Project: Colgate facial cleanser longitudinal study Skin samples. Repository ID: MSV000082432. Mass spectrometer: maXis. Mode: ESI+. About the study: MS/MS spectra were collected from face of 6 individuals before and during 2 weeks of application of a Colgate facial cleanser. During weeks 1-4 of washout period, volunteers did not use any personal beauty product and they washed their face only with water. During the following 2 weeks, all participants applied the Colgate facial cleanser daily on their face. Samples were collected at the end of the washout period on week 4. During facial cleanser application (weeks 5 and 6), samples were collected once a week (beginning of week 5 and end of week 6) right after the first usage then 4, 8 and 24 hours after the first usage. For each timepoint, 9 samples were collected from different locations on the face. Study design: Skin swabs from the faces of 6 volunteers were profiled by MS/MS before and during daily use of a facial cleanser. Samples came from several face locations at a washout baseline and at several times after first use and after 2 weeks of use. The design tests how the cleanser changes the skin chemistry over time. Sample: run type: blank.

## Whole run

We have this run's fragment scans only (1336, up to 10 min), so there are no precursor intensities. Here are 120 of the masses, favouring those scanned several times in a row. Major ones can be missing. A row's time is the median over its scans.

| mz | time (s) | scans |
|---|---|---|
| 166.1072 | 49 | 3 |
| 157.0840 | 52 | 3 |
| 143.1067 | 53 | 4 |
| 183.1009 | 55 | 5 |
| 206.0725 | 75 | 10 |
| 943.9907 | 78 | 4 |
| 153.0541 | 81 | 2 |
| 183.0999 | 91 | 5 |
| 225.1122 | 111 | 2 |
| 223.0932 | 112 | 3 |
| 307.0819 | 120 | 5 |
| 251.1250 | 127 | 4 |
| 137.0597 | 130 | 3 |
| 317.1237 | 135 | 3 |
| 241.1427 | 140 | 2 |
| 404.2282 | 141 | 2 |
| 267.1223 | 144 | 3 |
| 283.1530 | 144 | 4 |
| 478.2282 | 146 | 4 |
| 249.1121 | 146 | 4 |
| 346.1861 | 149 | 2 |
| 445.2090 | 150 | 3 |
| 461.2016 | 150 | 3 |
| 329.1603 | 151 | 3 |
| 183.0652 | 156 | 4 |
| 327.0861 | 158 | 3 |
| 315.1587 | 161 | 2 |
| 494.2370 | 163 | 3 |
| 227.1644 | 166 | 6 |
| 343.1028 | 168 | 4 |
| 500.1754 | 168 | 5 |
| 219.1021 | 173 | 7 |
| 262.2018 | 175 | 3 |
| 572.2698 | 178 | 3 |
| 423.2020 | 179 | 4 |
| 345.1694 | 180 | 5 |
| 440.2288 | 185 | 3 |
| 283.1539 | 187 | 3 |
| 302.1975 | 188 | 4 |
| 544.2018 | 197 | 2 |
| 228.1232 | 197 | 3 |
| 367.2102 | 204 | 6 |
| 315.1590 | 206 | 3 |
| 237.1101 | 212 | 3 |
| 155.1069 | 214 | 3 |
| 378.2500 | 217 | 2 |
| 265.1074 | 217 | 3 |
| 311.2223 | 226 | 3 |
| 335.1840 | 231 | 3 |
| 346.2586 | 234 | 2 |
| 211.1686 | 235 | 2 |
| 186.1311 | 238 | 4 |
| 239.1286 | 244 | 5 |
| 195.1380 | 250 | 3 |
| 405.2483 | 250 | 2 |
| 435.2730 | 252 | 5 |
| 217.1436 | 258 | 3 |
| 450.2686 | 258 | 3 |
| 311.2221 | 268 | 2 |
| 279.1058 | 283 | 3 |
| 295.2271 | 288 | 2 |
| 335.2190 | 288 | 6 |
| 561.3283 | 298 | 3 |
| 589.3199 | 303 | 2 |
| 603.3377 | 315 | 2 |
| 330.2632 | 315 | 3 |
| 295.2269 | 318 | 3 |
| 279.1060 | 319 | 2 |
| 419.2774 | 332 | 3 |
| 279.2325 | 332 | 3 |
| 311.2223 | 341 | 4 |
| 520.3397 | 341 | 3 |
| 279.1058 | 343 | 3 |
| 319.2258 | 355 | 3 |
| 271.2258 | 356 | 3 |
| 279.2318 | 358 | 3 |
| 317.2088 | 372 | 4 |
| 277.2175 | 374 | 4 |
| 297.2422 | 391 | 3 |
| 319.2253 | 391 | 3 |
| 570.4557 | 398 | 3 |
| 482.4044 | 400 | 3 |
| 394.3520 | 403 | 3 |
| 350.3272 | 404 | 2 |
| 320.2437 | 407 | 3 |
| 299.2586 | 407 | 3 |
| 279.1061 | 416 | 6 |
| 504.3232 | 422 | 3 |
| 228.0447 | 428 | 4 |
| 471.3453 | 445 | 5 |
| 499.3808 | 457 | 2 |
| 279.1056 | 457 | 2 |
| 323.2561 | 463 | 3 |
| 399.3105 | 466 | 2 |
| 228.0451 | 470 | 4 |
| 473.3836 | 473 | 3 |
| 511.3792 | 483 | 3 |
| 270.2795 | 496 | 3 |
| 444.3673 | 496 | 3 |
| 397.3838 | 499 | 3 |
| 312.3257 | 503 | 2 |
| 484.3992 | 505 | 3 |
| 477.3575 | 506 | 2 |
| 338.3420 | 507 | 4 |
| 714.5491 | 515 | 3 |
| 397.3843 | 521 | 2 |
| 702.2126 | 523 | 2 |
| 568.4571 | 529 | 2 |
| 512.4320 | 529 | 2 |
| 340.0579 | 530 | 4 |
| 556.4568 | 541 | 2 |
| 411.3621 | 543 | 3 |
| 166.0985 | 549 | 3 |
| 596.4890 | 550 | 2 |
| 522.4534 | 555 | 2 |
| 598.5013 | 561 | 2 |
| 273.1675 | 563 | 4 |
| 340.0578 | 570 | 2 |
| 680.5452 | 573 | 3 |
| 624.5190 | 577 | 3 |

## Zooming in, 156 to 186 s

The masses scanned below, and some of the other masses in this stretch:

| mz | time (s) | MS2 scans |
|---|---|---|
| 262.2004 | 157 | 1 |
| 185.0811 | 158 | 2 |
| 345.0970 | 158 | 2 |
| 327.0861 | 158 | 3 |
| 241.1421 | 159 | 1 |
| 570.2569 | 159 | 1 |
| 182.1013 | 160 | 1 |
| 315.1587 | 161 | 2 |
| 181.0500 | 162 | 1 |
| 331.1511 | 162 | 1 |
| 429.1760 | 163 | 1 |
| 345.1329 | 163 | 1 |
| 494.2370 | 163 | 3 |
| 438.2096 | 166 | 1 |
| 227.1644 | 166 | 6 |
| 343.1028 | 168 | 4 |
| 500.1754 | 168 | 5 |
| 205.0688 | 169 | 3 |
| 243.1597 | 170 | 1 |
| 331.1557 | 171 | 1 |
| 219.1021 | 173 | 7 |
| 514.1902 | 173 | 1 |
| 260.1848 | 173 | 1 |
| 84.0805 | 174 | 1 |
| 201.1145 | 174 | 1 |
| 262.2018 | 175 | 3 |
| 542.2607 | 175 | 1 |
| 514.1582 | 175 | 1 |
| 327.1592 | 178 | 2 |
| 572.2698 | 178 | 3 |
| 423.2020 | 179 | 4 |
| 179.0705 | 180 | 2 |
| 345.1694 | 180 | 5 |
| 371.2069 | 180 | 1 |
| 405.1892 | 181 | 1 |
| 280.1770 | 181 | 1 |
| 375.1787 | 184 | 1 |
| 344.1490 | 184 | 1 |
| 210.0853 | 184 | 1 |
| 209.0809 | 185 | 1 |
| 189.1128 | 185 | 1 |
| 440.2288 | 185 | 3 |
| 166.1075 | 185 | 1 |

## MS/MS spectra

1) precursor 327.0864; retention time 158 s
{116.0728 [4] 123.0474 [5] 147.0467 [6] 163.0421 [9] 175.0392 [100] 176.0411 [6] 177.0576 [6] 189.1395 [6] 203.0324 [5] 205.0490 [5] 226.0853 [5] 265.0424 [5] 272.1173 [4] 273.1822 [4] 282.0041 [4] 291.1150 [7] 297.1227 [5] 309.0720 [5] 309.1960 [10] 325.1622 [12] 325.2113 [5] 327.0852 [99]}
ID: Best ion formula, uncertain: C18H15O6+. (p = 0.75).
Peak formulas, by exact mass: 175.0392 C10H7O3+; 203.0324 C11H7O4+; 205.0490 C11H9O4+; 327.0852 precursor

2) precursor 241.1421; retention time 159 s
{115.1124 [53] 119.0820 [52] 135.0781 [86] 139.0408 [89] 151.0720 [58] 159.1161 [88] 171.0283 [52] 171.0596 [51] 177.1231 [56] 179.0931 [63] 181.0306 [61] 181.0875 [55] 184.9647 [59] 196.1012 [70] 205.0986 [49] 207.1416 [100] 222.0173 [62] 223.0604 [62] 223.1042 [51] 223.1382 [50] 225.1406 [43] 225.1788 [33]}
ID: Best ion formula, uncertain: C13H21O4+. The call may need more than this one scan. Some main peaks are unassigned, so the spectrum may be mixed.

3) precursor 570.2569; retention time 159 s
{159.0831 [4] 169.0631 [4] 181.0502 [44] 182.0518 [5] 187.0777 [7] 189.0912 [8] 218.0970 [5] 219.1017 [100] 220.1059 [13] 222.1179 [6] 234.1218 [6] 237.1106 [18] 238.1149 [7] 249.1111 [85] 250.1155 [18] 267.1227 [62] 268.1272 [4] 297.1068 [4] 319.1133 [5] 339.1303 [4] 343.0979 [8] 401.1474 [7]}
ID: Best ion formula, uncertain: C27H40NO12+. (p = 0.65). Likely class: Lignan glycosides.
Structure candidates for C27H36O12 [M+NH4]+, most likely first: 0.11 Lyoniside, COc1cc(C2c3c(cc(OC)c(O)c3OC)CC(CO)C2COC2OCC(O)C(O)C2O)cc(OC)c1O; 0.03 COc1cc(C2c3c(cc(OC)c(OC4OCC(O)C(O)C4O)c3OC)CC(CO)C2CO)cc(OC)c1O; 0.86 something else
Peak formulas, by exact mass: 169.0631 C12H9O+; 181.0502 C9H9O4+; 189.0912 C12H13O2+; 218.0970 C16H12N+; 219.1017 C13H15O3+; 237.1106 C13H17O4+; 249.1111 C14H17O4+; 267.1227 C14H19O5+

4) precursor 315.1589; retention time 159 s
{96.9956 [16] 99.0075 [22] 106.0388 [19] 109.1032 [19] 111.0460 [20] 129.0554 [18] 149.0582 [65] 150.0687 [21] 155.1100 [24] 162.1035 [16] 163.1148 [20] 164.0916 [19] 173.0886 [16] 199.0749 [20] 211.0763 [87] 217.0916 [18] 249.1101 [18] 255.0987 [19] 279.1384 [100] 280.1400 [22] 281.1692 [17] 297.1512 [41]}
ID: Likely formula C19H22O4 ([M+H]+, ion C19H23O4+).

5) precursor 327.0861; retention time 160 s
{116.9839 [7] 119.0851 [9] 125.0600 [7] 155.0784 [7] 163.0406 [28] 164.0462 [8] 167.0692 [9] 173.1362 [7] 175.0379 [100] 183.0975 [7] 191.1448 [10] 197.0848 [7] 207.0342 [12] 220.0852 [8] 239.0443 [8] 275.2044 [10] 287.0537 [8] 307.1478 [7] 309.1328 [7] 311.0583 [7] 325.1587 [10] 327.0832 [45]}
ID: Composition C18H15O6+; not identified further. This scan alone may not settle the call. (p = 0.92).
Peak formulas, by exact mass: 125.0600 C7H9O2+; 175.0379 C10H7O3+; 287.0537 C15H11O6+; 327.0832 precursor

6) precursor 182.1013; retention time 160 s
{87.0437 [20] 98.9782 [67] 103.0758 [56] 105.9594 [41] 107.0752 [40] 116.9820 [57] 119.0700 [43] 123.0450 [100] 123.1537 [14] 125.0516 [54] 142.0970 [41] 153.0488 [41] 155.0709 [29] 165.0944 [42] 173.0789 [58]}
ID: Small ions: 119.0700 C5H11O3+.

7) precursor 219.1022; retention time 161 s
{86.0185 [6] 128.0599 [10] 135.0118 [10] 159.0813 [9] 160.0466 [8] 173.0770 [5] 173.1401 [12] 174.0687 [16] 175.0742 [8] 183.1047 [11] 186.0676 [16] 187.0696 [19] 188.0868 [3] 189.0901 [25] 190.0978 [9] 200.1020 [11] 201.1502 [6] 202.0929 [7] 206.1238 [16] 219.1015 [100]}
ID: Best ion formula, uncertain: C13H15O3+.

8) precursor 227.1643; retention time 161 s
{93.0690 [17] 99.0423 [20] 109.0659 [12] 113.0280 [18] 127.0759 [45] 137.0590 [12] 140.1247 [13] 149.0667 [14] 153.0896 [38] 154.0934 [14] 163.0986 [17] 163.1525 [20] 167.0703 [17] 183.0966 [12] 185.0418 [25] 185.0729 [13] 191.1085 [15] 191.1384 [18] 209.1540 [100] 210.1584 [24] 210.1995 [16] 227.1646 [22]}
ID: Composition C13H23O3+; not identified further.

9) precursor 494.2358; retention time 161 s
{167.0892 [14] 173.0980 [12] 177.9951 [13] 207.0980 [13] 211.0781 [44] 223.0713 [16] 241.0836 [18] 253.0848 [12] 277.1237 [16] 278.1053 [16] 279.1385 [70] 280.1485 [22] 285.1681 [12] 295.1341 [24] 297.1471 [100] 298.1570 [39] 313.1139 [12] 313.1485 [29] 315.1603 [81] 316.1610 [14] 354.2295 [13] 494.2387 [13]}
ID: Best ion formula, uncertain: C25H36NO9+. This scan alone may not settle the call. (p = 0.81).
Peak formulas, by exact mass: 241.0836 C15H13O3+; 253.0848 C16H13O3+; 285.1681 C15H25O5+; 297.1471 C19H21O3+; 298.1570 C22H20N+; 313.1485 C12H25O9+; 315.1603 C19H23O4+; 354.2295 C19H32NO5+; 494.2387 precursor

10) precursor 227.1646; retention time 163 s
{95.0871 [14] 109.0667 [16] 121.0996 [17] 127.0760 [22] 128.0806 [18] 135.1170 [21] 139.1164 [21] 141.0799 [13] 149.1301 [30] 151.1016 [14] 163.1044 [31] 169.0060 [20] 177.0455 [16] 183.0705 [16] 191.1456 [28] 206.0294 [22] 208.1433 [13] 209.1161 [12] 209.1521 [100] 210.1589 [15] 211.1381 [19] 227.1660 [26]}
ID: Likely formula C13H22O3 ([M+H]+, ion C13H23O3+). Some main peaks are unassigned, so the spectrum may be mixed.

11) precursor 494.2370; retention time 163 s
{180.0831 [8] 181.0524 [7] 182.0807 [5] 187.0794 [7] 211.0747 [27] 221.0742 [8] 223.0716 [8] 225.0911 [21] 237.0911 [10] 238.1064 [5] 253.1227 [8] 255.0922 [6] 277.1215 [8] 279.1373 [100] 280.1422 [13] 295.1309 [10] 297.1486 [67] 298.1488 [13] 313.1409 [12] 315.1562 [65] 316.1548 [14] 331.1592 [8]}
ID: Likely formula C25H32O9 ([M+NH4]+, ion C25H36NO9+). (p = 0.78).
Peak formulas, by exact mass: 182.0807 C9H12NO3+; 211.0747 C14H11O2+; 225.0911 C15H13O2+; 237.0911 C16H13O2+; 238.1064 C12H16NO4+; 253.1227 C17H17O2+; 297.1486 C19H21O3+; 298.1488 C11H24NO8+; 313.1409 C19H21O4+; 315.1562 C19H23O4+; 316.1548 C18H22NO4+

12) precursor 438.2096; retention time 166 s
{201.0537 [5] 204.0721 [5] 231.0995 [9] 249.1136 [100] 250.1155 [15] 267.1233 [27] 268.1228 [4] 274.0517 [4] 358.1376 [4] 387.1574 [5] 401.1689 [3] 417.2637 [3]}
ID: [M+NH4]+ of C22H28O8; a weak lead is Lyoniresinol, COc1cc(C2c3c(cc(OC)c(O)c3OC)CC(CO)C2CO)cc(OC)c1O or something close to it. (p = 0.65).
Structure candidates for C22H28O8 [M+NH4]+, most likely first: 0.43 Lyoniresinol, COc1cc(C2c3c(cc(OC)c(O)c3OC)CC(CO)C2CO)cc(OC)c1O; 0.04 COc1cc(C2c3c(cc(OC)c(OC)c3O)CC(CO)C2CO)cc(OC)c1O; 0.53 something else
Peak formulas, by exact mass: 201.0537 C12H9O3+; 231.0995 C14H15O3+; 249.1136 C14H17O4+; 267.1233 C14H19O5+

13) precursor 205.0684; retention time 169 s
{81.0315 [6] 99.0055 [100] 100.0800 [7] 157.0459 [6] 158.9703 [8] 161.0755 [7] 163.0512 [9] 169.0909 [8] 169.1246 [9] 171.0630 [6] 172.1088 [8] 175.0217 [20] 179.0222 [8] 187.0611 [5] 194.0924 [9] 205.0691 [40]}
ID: Tentative formulas, best first: C6H14NaO6+, score 0.27.

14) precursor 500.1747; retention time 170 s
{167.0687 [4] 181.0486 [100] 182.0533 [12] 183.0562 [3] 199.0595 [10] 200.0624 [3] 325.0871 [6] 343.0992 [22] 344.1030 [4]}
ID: Likely formula C22H26O12 ([M+NH4]+, ion C22H30NO12+). (p = 0.96). Likely class: Tannins.
Structure candidates for C22H26O12 [M+NH4]+, most likely first: 0.23 4-Hydroxy-2-methoxyphenol 1-O-(6-O-syringoyl)glucoside, COc1cc(O)ccc1OC1OC(COC(=O)c2cc(OC)c(O)c(OC)c2)C(O)C(O)C1O; 0.12 COc1cc(OC2OC(COC(=O)c3cc(OC)c(O)c(OC)c3)C(O)C(O)C2O)ccc1O; 0.65 something else
Peak formulas, by exact mass: 167.0687 C9H11O3+; 181.0486 C9H9O4+; 199.0595 C9H11O5+; 343.0992 C15H19O9+

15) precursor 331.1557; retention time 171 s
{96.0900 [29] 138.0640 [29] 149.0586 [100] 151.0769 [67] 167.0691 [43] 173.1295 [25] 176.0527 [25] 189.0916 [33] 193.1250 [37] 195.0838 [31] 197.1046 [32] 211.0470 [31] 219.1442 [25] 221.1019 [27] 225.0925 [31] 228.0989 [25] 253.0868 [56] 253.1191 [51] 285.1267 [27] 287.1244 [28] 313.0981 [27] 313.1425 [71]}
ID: Composition C19H23O5+; not identified further. This scan alone may not settle the call. Some main peaks are unassigned, so the spectrum may be mixed.

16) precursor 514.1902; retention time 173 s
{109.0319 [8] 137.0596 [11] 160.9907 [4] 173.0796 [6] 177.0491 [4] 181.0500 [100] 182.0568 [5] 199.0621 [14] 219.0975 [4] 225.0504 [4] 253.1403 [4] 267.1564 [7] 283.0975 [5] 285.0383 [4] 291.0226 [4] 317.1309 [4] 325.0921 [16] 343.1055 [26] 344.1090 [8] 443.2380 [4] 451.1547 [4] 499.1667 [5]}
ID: Likely formula C23H28O12 ([M+NH4]+, ion C23H32NO12+). (p = 0.82).
Structure candidates for C23H28O12 [M+NH4]+, most likely first: 0.09 COc1cc(C(=O)OCC2OC(OCCc3ccc(O)c(O)c3)C(O)C(O)C2O)cc(OC)c1O; 0.08 COc1cc(CO)ccc1OC1OC(COC(=O)c2cc(OC)c(O)c(OC)c2)C(O)C(O)C1O; 0.05 COc1cc(C(=O)OCC2OC(Oc3ccc(CCO)cc3O)C(O)C(O)C2O)cc(OC)c1O; 0.05 COc1cc(C(=O)OCC2OC(Oc3cc(CCO)ccc3O)C(O)C(O)C2O)cc(OC)c1O; 0.73 something else
Peak formulas, by exact mass: 137.0596 C8H9O2+; 173.0796 C8H13O4+; 181.0500 C9H9O4+; 267.1564 C15H23O4+; 325.0921 C15H17O8+

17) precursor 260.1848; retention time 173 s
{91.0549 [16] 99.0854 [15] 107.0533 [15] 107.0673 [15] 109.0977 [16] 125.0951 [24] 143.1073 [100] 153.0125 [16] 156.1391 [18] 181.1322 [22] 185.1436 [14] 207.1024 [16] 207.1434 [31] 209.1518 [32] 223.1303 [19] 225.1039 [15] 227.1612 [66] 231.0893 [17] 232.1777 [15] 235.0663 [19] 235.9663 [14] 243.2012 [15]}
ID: Best ion formula, uncertain: C13H26NO4+. Some main peaks are unassigned, so the spectrum may be mixed.

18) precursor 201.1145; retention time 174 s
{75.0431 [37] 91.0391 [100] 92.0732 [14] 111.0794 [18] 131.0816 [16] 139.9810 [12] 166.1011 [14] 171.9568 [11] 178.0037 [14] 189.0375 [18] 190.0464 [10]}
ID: Unknown.

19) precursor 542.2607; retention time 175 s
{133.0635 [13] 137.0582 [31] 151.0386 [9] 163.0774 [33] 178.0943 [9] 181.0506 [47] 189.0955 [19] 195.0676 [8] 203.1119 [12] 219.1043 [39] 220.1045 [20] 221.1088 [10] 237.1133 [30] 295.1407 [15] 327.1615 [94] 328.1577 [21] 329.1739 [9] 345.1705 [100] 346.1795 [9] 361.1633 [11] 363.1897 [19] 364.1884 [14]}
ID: Best ion formula, uncertain: C26H40NO11+. This scan alone may not settle the call. (p = 0.77).
Peak formulas, by exact mass: 133.0635 C9H9O+; 137.0582 C8H9O2+; 151.0386 C8H7O3+; 181.0506 C9H9O4+; 237.1133 C13H17O4+; 328.1577 C12H26NO9+; 329.1739 C20H25O4+; 345.1705 C20H25O5+; 346.1795 C23H24NO2+; 361.1633 C20H25O6+; 364.1884 C23H26NO3+

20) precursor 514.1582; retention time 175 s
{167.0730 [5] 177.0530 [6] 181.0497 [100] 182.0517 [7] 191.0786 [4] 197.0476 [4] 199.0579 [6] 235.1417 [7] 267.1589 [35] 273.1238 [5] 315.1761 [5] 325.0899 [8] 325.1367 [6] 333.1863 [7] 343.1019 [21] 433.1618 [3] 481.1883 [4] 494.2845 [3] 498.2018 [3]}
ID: Best ion formula, uncertain: C22H28NO13+. This ion alone may not settle the call. (p = 0.77).
Peak formulas, by exact mass: 177.0530 C10H9O3+; 181.0497 C9H9O4+; 267.1589 C15H23O4+; 325.0899 C15H17O8+; 343.1019 C15H19O9+

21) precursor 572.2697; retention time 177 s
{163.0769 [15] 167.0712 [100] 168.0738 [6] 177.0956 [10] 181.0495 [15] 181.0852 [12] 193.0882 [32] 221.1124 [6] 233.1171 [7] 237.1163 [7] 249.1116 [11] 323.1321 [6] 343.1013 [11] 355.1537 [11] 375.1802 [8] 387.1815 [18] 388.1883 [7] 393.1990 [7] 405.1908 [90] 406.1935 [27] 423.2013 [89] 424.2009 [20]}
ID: Composition C27H42NO12+; not identified further. (p = 1.00). Likely class: Lignan glycosides.
Peak formulas, by exact mass: 167.0712 C9H11O3+; 181.0495 C9H9O4+; 181.0852 C10H13O3+; 233.1171 C14H17O3+; 249.1116 C14H17O4+; 323.1321 C13H23O9+; 343.1013 C15H19O9+; 375.1802 C21H27O6+; 405.1908 C22H29O7+; 423.2013 C22H31O8+

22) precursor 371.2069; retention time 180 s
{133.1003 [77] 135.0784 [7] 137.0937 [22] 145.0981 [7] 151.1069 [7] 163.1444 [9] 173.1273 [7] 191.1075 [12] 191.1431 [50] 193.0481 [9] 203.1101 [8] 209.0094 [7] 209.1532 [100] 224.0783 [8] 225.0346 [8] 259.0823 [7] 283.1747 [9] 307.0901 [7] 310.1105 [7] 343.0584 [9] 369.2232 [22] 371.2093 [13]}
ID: Composition C19H31O7+; not identified further. (p = 0.95).
Peak formulas, by exact mass: 133.1003 C10H13+; 191.1075 C12H15O2+; 191.1431 C13H19O+; 193.0481 C10H9O4+; 209.1532 C13H21O2+; 259.0823 C11H15O7+; 283.1747 C12H27O7+; 371.2093 precursor

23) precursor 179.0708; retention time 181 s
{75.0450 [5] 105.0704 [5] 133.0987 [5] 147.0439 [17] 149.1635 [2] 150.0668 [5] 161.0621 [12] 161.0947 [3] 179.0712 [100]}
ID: [M+H]+ of C10H10O3; best candidate, uncertain: Coniferyl aldehyde, COc1cc(C=CC=O)ccc1O. (p = 0.53).
Structure candidates for C10H10O3 [M+H]+, most likely first: 0.53 Coniferyl aldehyde, COc1cc(C=CC=O)ccc1O; 0.05 Methyl 4-hydroxycinnamate, COC(=O)C=Cc1ccc(O)cc1; 0.03 3-(3-hydroxy-4-methoxyphenyl)prop-2-enal, COc1ccc(C=CC=O)cc1O; 0.39 something else
Peak formulas, by exact mass: 75.0450 C3H7O2+; 105.0704 C8H9+; 147.0439 C9H7O2+; 179.0712 precursor

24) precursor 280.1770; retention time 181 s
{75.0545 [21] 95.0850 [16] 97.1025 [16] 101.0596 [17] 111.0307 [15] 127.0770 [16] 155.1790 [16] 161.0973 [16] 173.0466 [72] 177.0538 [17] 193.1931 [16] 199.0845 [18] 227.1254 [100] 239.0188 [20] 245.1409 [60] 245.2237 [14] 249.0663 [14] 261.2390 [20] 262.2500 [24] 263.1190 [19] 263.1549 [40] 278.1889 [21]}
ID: Best ion formula, uncertain: C12H26NO6+. This scan alone may not settle the call. Some main peaks are unassigned, so the spectrum may be mixed.

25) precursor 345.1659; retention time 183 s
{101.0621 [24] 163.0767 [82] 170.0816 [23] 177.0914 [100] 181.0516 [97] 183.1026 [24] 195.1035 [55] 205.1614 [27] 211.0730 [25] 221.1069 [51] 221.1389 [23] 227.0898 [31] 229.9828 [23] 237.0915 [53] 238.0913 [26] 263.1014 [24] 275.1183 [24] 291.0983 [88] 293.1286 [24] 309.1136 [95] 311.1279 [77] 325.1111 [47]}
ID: Best ion formula, uncertain: C20H25O5+. This scan alone may not settle the call. Some main peaks are unassigned, so the spectrum may be mixed.

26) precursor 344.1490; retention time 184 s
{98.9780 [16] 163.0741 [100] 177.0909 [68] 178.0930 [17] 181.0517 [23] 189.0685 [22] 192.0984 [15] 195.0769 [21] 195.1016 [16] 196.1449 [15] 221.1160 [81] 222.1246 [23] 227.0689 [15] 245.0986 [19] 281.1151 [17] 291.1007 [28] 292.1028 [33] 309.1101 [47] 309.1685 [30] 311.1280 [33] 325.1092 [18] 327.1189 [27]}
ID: Likely formula C19H21NO5 ([M+H]+, ion C19H22NO5+). (p = 0.83).
Peak formulas, by exact mass: 163.0741 C10H11O2+; 177.0909 C11H13O2+; 189.0685 C15H9+; 195.1016 C11H15O3+; 221.1160 C13H17O3+; 227.0689 C14H11O3+; 281.1151 C18H17O3+; 291.1007 C19H15O3+; 309.1101 C19H17O4+

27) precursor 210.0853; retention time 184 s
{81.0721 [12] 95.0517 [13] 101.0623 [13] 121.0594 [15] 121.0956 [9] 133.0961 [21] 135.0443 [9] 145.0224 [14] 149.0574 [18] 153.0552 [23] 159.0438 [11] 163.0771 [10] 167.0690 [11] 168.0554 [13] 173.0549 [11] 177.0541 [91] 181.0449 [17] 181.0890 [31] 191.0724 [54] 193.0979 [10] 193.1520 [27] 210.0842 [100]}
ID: Small ions: 133.0961 C5H13N2O2+.

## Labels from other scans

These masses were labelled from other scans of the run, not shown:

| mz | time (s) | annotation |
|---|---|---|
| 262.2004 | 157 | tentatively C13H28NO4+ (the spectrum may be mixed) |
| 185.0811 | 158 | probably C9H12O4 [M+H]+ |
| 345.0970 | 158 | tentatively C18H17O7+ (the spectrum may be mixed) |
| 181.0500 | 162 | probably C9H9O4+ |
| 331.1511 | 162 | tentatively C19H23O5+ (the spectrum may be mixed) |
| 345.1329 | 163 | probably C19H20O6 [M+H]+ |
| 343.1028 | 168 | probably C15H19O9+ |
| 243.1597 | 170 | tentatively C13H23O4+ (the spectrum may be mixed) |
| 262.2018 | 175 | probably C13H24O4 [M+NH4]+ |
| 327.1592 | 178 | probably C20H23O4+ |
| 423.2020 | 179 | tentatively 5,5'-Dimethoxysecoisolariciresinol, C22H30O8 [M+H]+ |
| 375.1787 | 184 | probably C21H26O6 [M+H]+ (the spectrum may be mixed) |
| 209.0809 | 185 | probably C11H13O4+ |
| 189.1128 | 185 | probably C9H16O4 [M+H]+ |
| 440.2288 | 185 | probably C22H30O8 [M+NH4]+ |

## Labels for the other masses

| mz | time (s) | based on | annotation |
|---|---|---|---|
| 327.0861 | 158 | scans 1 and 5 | tentatively C18H15O6+ |
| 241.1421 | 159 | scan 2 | tentatively C13H21O4+ (the spectrum may be mixed) |
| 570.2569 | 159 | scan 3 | tentatively C27H40NO12+ |
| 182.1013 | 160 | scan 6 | no label |
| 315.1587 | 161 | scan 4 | probably C19H22O4 [M+H]+ |
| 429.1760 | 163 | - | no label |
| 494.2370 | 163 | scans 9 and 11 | probably C25H32O9 [M+NH4]+ |
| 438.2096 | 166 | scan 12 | tentatively Lyoniresinol or an isomer, C22H28O8 [M+NH4]+ |
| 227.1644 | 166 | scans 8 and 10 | probably C13H22O3 [M+H]+ (the spectrum may be mixed) |
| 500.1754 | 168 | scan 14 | probably C22H26O12 [M+NH4]+ |
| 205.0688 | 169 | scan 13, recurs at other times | no label (perhaps background, or a peak's tail) |
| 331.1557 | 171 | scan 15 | probably C19H23O5+ (the spectrum may be mixed) |
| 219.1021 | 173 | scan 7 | tentatively C13H15O3+ |
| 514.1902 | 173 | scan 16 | probably C23H28O12 [M+NH4]+ |
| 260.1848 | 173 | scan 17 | tentatively C13H26NO4+ (the spectrum may be mixed) |
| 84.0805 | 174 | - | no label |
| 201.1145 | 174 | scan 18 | no label |
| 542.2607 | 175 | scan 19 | tentatively C26H40NO11+ |
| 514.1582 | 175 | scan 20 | tentatively C22H28NO13+ |
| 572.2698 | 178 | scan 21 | C27H42NO12+ |
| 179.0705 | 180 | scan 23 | tentatively Coniferyl aldehyde, C10H10O3 [M+H]+ |
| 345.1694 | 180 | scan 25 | tentatively C20H25O5+ (the spectrum may be mixed) |
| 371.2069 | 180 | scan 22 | C19H31O7+ |
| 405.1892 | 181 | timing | probably [M+H-H2O]+ of the molecule that gives 423.2020 (tentatively 5,5'-Dimethoxysecoisolariciresinol) |
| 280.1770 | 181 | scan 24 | tentatively C12H26NO6+ (the spectrum may be mixed) |
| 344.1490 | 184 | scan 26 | probably C19H21NO5 [M+H]+ |
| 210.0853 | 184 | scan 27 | no label |
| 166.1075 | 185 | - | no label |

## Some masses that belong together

- At 179 s, 2 masses probably come from one molecule, tentatively 5,5'-Dimethoxysecoisolariciresinol (C22H30O8): 423.2020 [M+H]+ and 405.1892 [M+H-H2O]+.